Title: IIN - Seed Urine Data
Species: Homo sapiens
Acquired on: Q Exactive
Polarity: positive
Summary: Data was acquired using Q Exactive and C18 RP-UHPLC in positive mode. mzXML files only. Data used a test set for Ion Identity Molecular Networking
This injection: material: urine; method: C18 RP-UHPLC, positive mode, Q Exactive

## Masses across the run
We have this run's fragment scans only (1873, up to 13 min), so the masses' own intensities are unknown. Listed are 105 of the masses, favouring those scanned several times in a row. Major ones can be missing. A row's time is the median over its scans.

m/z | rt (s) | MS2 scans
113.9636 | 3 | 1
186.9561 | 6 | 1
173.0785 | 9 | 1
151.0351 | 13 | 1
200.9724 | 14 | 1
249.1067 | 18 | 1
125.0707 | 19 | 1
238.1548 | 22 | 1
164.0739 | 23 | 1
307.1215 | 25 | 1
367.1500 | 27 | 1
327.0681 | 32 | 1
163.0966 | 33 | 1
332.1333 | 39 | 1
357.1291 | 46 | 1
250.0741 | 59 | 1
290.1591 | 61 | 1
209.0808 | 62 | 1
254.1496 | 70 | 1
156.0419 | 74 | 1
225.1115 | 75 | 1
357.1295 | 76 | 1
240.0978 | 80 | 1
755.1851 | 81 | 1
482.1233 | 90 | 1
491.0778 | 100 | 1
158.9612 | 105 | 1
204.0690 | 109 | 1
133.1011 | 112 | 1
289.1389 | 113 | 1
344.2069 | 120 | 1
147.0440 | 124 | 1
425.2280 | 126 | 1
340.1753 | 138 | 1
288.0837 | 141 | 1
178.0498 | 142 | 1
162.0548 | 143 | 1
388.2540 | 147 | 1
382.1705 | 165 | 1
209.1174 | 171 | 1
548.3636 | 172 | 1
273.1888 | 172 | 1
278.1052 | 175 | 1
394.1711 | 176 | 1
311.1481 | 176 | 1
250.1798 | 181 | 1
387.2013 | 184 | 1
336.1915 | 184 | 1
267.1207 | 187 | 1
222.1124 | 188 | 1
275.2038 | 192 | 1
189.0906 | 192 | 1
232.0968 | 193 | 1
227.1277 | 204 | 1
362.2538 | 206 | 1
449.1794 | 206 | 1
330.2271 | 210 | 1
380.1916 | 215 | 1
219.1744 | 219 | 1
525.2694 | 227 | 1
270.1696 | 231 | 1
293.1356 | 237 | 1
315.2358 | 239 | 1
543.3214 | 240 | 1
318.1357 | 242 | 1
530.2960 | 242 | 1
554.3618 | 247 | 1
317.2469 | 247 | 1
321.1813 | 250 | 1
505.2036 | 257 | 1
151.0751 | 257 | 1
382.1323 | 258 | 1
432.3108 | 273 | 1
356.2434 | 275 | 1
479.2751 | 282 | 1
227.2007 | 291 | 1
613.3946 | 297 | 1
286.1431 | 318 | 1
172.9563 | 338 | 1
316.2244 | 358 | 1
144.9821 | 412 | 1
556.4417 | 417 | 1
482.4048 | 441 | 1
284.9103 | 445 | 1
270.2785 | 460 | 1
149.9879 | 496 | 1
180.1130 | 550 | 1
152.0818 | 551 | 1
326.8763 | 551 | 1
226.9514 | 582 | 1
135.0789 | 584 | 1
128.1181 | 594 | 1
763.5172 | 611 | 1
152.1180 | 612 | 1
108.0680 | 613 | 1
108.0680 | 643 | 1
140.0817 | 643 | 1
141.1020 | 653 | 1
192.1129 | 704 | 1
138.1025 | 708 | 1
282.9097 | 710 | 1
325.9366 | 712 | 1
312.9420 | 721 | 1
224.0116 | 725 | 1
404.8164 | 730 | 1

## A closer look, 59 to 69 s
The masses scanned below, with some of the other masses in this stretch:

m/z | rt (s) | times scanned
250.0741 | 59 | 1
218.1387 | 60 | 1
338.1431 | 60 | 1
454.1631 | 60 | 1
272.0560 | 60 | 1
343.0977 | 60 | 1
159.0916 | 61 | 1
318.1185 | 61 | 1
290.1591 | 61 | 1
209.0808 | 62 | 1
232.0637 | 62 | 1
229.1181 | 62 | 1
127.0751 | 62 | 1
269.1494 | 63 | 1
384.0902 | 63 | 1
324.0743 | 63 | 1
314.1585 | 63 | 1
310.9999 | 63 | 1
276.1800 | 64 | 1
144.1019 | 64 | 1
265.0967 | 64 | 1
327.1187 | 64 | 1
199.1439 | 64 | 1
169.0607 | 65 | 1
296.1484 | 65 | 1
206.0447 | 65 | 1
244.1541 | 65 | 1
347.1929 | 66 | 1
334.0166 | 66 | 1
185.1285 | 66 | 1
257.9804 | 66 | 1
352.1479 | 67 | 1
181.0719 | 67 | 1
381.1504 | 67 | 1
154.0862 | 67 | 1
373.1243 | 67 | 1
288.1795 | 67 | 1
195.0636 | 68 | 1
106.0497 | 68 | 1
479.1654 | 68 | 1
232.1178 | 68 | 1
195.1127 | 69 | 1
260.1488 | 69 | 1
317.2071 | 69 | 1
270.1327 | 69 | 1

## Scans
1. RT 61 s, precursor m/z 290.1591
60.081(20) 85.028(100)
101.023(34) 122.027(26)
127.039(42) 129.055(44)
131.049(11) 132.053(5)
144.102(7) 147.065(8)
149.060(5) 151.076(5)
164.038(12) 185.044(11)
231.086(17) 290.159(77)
Level 3: CAR 6:1;O2 | C13H23NO6 | [M+H]+.
Annotated peaks: m/z 60.081 C3H10N+ | m/z 85.028 C4H5O2+ | m/z 101.023 C4H5O3+ | m/z 127.039 C6H7O3+ | m/z 129.055 C6H9O3+ | m/z 131.049 C9H7O+ | m/z 144.102 C7H14NO2+ | m/z 147.065 C6H11O4+ | m/z 149.060 C9H9O2+ | m/z 151.076 C9H11O2+ | m/z 231.086 C10H15O6+ (loss of C3H9N) | m/z 290.159 precursor

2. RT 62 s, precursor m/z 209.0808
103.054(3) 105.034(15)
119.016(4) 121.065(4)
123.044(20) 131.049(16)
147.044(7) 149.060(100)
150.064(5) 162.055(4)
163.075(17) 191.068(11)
The ion is C11H13O4+.
Annotated peaks: m/z 105.034 C7H5O+ | m/z 123.044 C7H7O2+ (loss of C4H6O2) | m/z 131.049 C9H7O+ (loss of C2H6O3) | m/z 147.044 C9H7O2+ (loss of C2H6O2) | m/z 149.060 C9H9O2+ (loss of C2H4O2) | m/z 163.075 C10H11O2+ (loss of CH2O2)

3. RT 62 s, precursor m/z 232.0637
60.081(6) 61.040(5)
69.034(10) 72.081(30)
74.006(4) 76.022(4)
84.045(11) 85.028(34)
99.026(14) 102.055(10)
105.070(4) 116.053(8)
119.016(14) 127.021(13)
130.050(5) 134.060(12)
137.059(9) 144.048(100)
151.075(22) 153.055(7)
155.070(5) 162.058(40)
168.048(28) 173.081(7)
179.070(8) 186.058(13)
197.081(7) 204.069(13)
The ion is C9H14NO4S+.
Structure candidates for C9H15NO5S [M+H-H2O]+, most likely first: CC(=O)NC(CSCC(C)C(=O)O)C(=O)O, p=7% | CC(=O)NC(CSCCCC(=O)O)C(=O)O (in silico), p=3% | other, p=90%
Annotated peaks: m/z 60.081 C3H10N+ | m/z 69.034 C4H5O+ | m/z 72.081 C4H10N+ | m/z 74.006 C2H4NS+ | m/z 84.045 C4H6NO+ | m/z 85.028 C4H5O2+ | m/z 99.026 C5H7S+ | m/z 102.055 C4H8NO2+ | m/z 105.070 C8H9+ | m/z 116.053 C5H10NS+ | m/z 119.016 C4H7O2S+ | m/z 127.021 C6H7OS+ | m/z 130.050 C5H8NO3+ | m/z 134.060 C8H8NO+ | m/z 137.059 C8H9O2+ (loss of CH5NO2S) | m/z 144.048 C6H10NOS+ (loss of C3H4O3) | m/z 151.075 C9H11O2+ (loss of H3NO2S) | m/z 153.055 C8H9O3+ (loss of CH5NOS) | m/z 155.070 C8H11O3+ (loss of CH3NOS) | m/z 162.058 C6H12NO2S+ (loss of C3H2O2) | m/z 168.048 C8H10NOS+ (loss of CH2O2 + H2O) | m/z 173.081 C8H13O4+ (loss of CHNS) | m/z 186.058 C8H12NO2S+ (loss of CH2O2) | m/z 204.069 C8H14NO3S+ (loss of CO)

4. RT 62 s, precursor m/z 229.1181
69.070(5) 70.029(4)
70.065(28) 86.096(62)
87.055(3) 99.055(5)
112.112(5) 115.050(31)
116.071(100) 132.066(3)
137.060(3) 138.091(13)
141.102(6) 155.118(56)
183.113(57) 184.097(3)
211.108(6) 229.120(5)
C10H17N2O4+; most likely C10H16N2O4 as [M+H]+. No structure assigned.
Annotated peaks: m/z 69.070 C5H9+ | m/z 70.029 C3H4NO+ | m/z 70.065 C4H8N+ | m/z 86.096 C5H12N+ | m/z 99.055 C4H7N2O+ | m/z 112.112 C7H14N+ | m/z 115.050 C4H7N2O2+ | m/z 116.071 C5H10NO2+ | m/z 138.091 C8H12NO+ (loss of C2H5NO3) | m/z 141.102 C7H13N2O+ (loss of C3H4O3) | m/z 155.118 C8H15N2O+ (loss of C2H2O3) | m/z 183.113 C9H15N2O2+ (loss of CH2O2) | m/z 211.108 C10H15N2O3+ (loss of H2O) | m/z 229.120 precursor

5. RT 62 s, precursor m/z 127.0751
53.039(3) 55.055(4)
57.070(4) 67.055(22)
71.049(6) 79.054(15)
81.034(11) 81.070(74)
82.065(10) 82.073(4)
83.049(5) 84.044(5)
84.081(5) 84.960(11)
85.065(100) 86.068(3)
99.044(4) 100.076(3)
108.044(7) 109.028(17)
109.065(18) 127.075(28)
The ion is C7H11O2+.
Annotated peaks: m/z 55.055 C4H7+ (loss of C3H4O2) | m/z 67.055 C5H7+ (loss of C2H4O2) | m/z 71.049 C4H7O+ (loss of C3H4O) | m/z 79.054 C6H7+ (loss of CH4O2) | m/z 81.034 C5H5O+ (loss of C2H6O) | m/z 81.070 C6H9+ (loss of CH2O2) | m/z 83.049 C5H7O+ (loss of C2H4O) | m/z 85.065 C5H9O+ (loss of C2H2O) | m/z 99.044 C5H7O2+ (loss of C2H4) | m/z 109.065 C7H9O+ (loss of H2O) | m/z 127.075 precursor

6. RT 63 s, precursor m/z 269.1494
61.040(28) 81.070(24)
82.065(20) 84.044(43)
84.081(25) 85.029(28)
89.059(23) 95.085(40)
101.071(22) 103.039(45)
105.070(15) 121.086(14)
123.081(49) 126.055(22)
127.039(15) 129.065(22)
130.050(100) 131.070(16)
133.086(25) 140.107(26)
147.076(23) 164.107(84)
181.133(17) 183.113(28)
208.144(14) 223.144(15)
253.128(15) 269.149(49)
C13H21N2O4+; most likely C13H20N2O4 as [M+H]+. No structure assigned. Class: Carboxylic acids and derivatives.
Annotated peaks: m/z 81.070 C6H9+ | m/z 82.065 C5H8N+ | m/z 84.044 C4H6NO+ | m/z 84.081 C5H10N+ | m/z 85.029 C4H5O2+ | m/z 89.059 C4H9O2+ | m/z 95.085 C7H11+ | m/z 101.071 C4H9N2O+ | m/z 103.039 C4H7O3+ | m/z 105.070 C8H9+ | m/z 121.086 C5H13O3+ | m/z 123.081 C8H11O+ | m/z 126.055 C6H8NO2+ | m/z 127.039 C6H7O3+ | m/z 129.065 C5H9N2O2+ | m/z 130.050 C5H8NO3+ | m/z 131.070 C6H11O3+ | m/z 133.086 C6H13O3+ | m/z 140.107 C8H14NO+ | m/z 147.076 C5H11N2O3+ | m/z 164.107 C10H14NO+ | m/z 181.133 C10H17N2O+ (loss of C3H4O3) | m/z 183.113 C9H15N2O2+ (loss of C4H6O2) | m/z 223.144 C12H19N2O2+ (loss of CH2O2) | m/z 269.149 precursor

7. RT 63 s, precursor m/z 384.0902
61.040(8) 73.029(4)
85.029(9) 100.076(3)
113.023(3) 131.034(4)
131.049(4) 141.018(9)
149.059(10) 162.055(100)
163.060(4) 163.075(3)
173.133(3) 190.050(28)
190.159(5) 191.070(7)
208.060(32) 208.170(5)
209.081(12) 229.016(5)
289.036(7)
C16H18NO10+; most likely C16H17NO10 as [M+H]+. No structure assigned.
Annotated peaks: m/z 85.029 C4H5O2+ | m/z 141.018 C6H5O4+ | m/z 149.059 C9H9O2+ | m/z 162.055 C9H8NO2+ | m/z 190.050 C10H8NO3+ | m/z 191.070 C11H11O3+ | m/z 208.060 C10H10NO4+ | m/z 209.081 C11H13O4+

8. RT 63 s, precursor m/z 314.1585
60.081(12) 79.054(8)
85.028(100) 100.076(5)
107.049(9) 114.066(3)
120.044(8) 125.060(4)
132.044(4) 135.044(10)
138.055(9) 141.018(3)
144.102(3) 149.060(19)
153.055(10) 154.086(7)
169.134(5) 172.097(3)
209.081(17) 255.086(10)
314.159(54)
Likely the lipid CAR 8:3;O2 (C15H23NO6, [M+H]+).
Annotated peaks: m/z 60.081 C3H10N+ | m/z 79.054 C6H7+ | m/z 85.028 C4H5O2+ | m/z 100.076 C5H10NO+ | m/z 107.049 C7H7O+ | m/z 120.044 C7H6NO+ | m/z 135.044 C8H7O2+ | m/z 138.055 C7H8NO2+ | m/z 149.060 C9H9O2+ | m/z 153.055 C8H9O3+ | m/z 154.086 C8H12NO2+ | m/z 209.081 C11H13O4+ | m/z 255.086 C12H15O6+ (loss of C3H9N) | m/z 314.159 precursor

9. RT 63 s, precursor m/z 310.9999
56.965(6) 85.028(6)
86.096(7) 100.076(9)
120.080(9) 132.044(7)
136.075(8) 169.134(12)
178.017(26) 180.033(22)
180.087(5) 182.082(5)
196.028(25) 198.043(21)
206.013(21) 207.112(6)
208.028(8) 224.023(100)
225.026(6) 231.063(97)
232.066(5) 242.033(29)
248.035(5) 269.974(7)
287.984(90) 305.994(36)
Small ions: 100.076 C5H10NO+, 86.096 C5H12N+, 85.028 C4H5O2+.

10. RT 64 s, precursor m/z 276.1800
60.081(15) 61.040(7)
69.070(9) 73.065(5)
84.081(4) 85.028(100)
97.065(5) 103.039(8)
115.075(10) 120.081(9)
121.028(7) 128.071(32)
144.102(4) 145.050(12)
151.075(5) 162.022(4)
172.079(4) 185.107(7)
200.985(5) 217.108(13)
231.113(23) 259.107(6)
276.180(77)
[M+H]+ of CAR 6:0;O, C13H25NO5 (rule-based lipid annotation).
Annotated peaks: m/z 60.081 C3H10N+ | m/z 69.070 C5H9+ | m/z 73.065 C4H9O+ | m/z 84.081 C5H10N+ | m/z 85.028 C4H5O2+ | m/z 97.065 C6H9O+ | m/z 103.039 C4H7O3+ | m/z 115.075 C6H11O2+ | m/z 120.081 C8H10N+ | m/z 121.028 C7H5O2+ | m/z 128.071 C6H10NO2+ | m/z 144.102 C7H14NO2+ | m/z 145.050 C6H9O4+ | m/z 151.075 C9H11O2+ | m/z 217.108 C10H17O5+ (loss of C3H9N) | m/z 276.180 precursor

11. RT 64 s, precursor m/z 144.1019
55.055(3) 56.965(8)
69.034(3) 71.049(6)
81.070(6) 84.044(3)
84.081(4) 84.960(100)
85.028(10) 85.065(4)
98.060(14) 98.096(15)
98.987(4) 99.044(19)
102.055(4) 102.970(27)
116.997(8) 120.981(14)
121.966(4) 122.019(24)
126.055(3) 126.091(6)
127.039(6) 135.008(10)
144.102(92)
Best ion formula, uncertain: C7H14NO2+. Much of the strong signal is not assigned to this ion.

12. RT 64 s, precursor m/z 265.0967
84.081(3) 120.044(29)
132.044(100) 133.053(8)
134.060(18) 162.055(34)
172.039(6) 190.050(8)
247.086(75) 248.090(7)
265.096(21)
C16H13N2O2+; most likely C16H12N2O2 as [M+H]+. No structure assigned.
Structure candidates for C16H12N2O2 [M+H]+, most likely first: 2-(3-oxo-1,2-dihydroindol-2-yl)-1,2-dihydroindol-3-one, O=C1c2ccccc2NC1C1Nc2ccccc2C1=O, p=11% | 1-(3-oxo-1,2-dihydroindol-2-yl)-2H-indol-3-one, O=C1CN(C2Nc3ccccc3C2=O)c2ccccc21, p=3% | other, p=86%
Annotated peaks: m/z 120.044 C7H6NO+ | m/z 132.044 C8H6NO+ | m/z 134.060 C8H8NO+ | m/z 162.055 C9H8NO2+ | m/z 172.039 C10H6NO2+ (loss of C6H7N) | m/z 247.086 C16H11N2O+ (loss of H2O) | m/z 265.096 precursor

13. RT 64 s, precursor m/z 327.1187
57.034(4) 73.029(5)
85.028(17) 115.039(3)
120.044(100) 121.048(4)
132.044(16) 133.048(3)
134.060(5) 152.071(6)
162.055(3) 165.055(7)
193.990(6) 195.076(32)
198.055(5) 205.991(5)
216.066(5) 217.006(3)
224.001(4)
C14H19N2O7+; most likely C14H18N2O7 as [M+H]+. No structure assigned.
Annotated peaks: m/z 73.029 C3H5O2+ | m/z 85.028 C4H5O2+ | m/z 120.044 C7H6NO+ | m/z 132.044 C8H6NO+ | m/z 134.060 C8H8NO+ | m/z 152.071 C8H10NO2+ | m/z 165.055 C9H9O3+ | m/z 195.076 C9H11N2O3+ | m/z 198.055 C12H8NO2+ | m/z 216.066 C12H10NO3+

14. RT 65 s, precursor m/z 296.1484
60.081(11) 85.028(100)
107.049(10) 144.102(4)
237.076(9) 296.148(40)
The ion is C15H22NO5+. Class: Fatty Acyls.
Structure candidates for C15H21NO5 [M+H]+, most likely first: 4-hydroxyphenylacetoylcarnitine, C[N+](C)(C)CC(CC(=O)[O-])OC(=O)Cc1ccc(O)cc1, p=28% | C[N+](C)(C)CC(CC(=O)[O-])OC(=O)Cc1cccc(O)c1 (in silico), p=3% | other, p=69%
Annotated peaks: m/z 60.081 C3H10N+ | m/z 85.028 C4H5O2+ | m/z 107.049 C7H7O+ | m/z 237.076 C12H13O5+ (loss of C3H9N) | m/z 296.148 precursor

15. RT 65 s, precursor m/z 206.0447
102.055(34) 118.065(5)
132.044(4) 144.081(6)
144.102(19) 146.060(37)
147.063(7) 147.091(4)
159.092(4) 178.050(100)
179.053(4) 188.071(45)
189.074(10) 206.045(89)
Likely xanthurenic acid, O=C(O)c1cc(O)c2cccc(O)c2n1 (C10H7NO4, [M+H]+).
Structure candidates for C10H7NO4 [M+H]+, most likely first: xanthurenic acid, O=C(O)c1cc(O)c2cccc(O)c2n1, p=73% | other, p=27%
Annotated peaks: m/z 118.065 C8H8N+ (loss of C2O4) | m/z 132.044 C8H6NO+ (loss of C2H2O3) | m/z 178.050 C9H8NO3+ (loss of CO) | m/z 206.045 precursor

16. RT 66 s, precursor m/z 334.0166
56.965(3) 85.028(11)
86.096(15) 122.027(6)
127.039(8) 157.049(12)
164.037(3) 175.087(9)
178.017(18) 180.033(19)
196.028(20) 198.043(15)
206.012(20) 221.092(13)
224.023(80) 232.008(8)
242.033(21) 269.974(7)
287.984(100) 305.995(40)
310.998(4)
Small ions: 127.039 C6H7O3+, 86.096 C5H12N+, 85.028 C4H5O2+.

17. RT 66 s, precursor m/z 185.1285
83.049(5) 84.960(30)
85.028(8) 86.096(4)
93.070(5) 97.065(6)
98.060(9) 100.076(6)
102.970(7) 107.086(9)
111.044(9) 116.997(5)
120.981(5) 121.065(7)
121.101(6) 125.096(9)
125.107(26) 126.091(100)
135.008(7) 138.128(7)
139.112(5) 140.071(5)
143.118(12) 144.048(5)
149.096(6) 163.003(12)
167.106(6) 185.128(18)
C9H17N2O2+; most likely C9H16N2O2 as [M+H]+. No structure assigned.
Structure candidates for C9H16N2O2 [M+H]+, most likely first: N-[3-(2-oxopyrrolidin-1-yl)propyl]acetamide, CC(=O)NCCCN1CCCC1=O, p=41% | other, p=59%
Annotated peaks: m/z 83.049 C5H7O+ | m/z 85.028 C4H5O2+ | m/z 86.096 C5H12N+ (loss of C4H5NO2) | m/z 93.070 C7H9+ (loss of C2H8N2O2) | m/z 97.065 C6H9O+ (loss of C3H8N2O) | m/z 98.060 C5H8NO+ (loss of C4H9NO) | m/z 100.076 C5H10NO+ (loss of C4H7NO) | m/z 107.086 C8H11+ (loss of CH6N2O2) | m/z 111.044 C6H7O2+ (loss of C3H10N2) | m/z 121.065 C8H9O+ | m/z 125.096 C8H13O+ (loss of CH4N2O) | m/z 125.107 C7H13N2+ (loss of C2H4O2) | m/z 126.091 C7H12NO+ (loss of C2H5NO) | m/z 140.071 C7H10NO2+ (loss of C2H7N) | m/z 143.118 C7H15N2O+ (loss of C2H2O) | m/z 185.128 precursor

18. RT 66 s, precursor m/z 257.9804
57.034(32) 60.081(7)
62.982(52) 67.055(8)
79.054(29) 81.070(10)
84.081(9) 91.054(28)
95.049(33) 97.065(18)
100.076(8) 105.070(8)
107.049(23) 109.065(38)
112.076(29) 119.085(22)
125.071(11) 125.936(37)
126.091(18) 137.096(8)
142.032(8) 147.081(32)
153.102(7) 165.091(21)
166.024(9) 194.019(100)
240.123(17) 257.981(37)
Small ions: 57.034 C3H5O+.

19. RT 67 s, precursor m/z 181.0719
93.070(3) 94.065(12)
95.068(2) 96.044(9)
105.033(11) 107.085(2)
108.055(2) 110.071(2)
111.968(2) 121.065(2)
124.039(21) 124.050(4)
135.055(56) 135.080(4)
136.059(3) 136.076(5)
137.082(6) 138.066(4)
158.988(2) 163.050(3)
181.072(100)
The ion is C7H9N4O2+.

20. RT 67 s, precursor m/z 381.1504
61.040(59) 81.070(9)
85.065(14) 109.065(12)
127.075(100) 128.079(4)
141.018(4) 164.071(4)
Formula candidates: C14H25N2O10+ 0.70; C15H29N2O5S2+ 0.09. If right, neutral C14H24N2O10, [M+H]+. If C14H25N2O10+: assigned ions: 164.071 C9H10NO2+, 127.075 C7H11O2+, 109.065 C7H9O+, 85.065 C5H9O+, 81.070 C6H9+.

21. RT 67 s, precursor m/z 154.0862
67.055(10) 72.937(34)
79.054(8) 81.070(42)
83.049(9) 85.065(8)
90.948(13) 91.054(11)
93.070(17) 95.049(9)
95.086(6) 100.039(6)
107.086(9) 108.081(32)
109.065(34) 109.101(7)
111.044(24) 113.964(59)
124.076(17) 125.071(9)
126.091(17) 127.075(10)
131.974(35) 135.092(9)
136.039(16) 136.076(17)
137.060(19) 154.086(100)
Best ion formula, uncertain: C8H12NO2+.
Annotated peaks: m/z 67.055 C5H7+ (loss of C3H5NO2) | m/z 79.054 C6H7+ (loss of C2H5NO2) | m/z 81.070 C6H9+ (loss of C2H3NO2) | m/z 83.049 C5H7O+ (loss of C3H5NO) | m/z 85.065 C5H9O+ (loss of C3H3NO) | m/z 91.054 C7H7+ (loss of CH5NO2) | m/z 93.070 C7H9+ (loss of CH3NO2) | m/z 95.049 C6H7O+ (loss of C2H5NO) | m/z 95.086 C7H11+ (loss of CHNO2) | m/z 100.039 C4H6NO2+ (loss of C4H6) | m/z 108.081 C7H10N+ (loss of CH2O2) | m/z 109.065 C7H9O+ (loss of CH3NO) | m/z 111.044 C6H7O2+ (loss of C2H5N) | m/z 124.076 C7H10NO+ (loss of CH2O) | m/z 126.091 C7H12NO+ (loss of CO) | m/z 127.075 C7H11O2+ (loss of HCN) | m/z 136.076 C8H10NO+ (loss of H2O) | m/z 137.060 C8H9O2+ (loss of NH3) | m/z 154.086 precursor

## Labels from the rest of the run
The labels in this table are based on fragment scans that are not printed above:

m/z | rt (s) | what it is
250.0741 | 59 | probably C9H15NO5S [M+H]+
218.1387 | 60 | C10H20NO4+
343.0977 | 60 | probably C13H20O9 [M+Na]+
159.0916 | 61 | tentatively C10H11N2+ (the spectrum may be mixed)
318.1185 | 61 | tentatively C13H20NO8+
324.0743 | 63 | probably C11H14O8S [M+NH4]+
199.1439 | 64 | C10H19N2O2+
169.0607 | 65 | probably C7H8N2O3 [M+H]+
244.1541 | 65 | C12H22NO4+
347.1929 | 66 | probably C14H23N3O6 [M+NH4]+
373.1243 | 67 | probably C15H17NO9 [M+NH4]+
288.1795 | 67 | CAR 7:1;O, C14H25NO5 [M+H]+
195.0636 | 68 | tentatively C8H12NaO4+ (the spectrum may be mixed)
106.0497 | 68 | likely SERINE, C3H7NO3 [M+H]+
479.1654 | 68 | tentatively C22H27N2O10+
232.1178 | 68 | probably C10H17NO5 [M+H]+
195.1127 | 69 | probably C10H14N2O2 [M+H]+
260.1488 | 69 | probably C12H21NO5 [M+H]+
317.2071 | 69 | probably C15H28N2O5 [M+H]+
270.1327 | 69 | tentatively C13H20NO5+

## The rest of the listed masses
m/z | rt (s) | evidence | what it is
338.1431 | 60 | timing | probably [M+NH4]+ of the molecule that gives 343.0977 (C13H20O9)
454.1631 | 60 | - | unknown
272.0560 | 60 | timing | probably [M+Na]+ of the molecule that gives 250.0741 (C9H15NO5S)
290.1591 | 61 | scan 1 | CAR 6:1;O2, C13H23NO6 [M+H]+
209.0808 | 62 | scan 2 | C11H13O4+
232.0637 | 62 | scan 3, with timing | probably [M+H-H2O]+ of the molecule that gives 250.0741 (C9H15NO5S)
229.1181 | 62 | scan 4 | probably C10H16N2O4 [M+H]+
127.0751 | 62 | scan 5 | C7H11O2+
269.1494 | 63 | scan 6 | probably C13H20N2O4 [M+H]+
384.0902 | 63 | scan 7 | probably C16H17NO10 [M+H]+
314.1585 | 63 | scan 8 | likely CAR 8:3;O2, C15H23NO6 [M+H]+
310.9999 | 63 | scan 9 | unknown
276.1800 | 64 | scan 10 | CAR 6:0;O, C13H25NO5 [M+H]+
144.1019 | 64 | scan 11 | tentatively C7H14NO2+ (the spectrum may be mixed)
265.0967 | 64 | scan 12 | probably C16H12N2O2 [M+H]+
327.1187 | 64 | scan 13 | probably C14H18N2O7 [M+H]+
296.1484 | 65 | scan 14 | C15H22NO5+
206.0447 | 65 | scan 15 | likely xanthurenic acid, C10H7NO4 [M+H]+
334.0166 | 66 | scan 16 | unknown
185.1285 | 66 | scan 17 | probably C9H16N2O2 [M+H]+
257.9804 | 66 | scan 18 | unknown
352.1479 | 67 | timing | probably [M+Na]+ of the molecule that gives 347.1929 (C14H23N3O6)
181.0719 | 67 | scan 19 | probably C7H9N4O2+
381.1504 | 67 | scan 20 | unknown
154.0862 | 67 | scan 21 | tentatively C8H12NO2+

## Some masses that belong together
- At 59 s, 3 masses probably come from one molecule, C9H15NO5S: 250.0741 [M+H]+, 272.0560 [M+Na]+ and 232.0637 [M+H-H2O]+.
- At 60 s, 2 masses probably come from one molecule, C13H20O9: 343.0977 [M+Na]+ and 338.1431 [M+NH4]+.
- At 66 s, 2 masses probably come from one molecule, C14H23N3O6: 347.1929 [M+NH4]+ and 352.1479 [M+Na]+.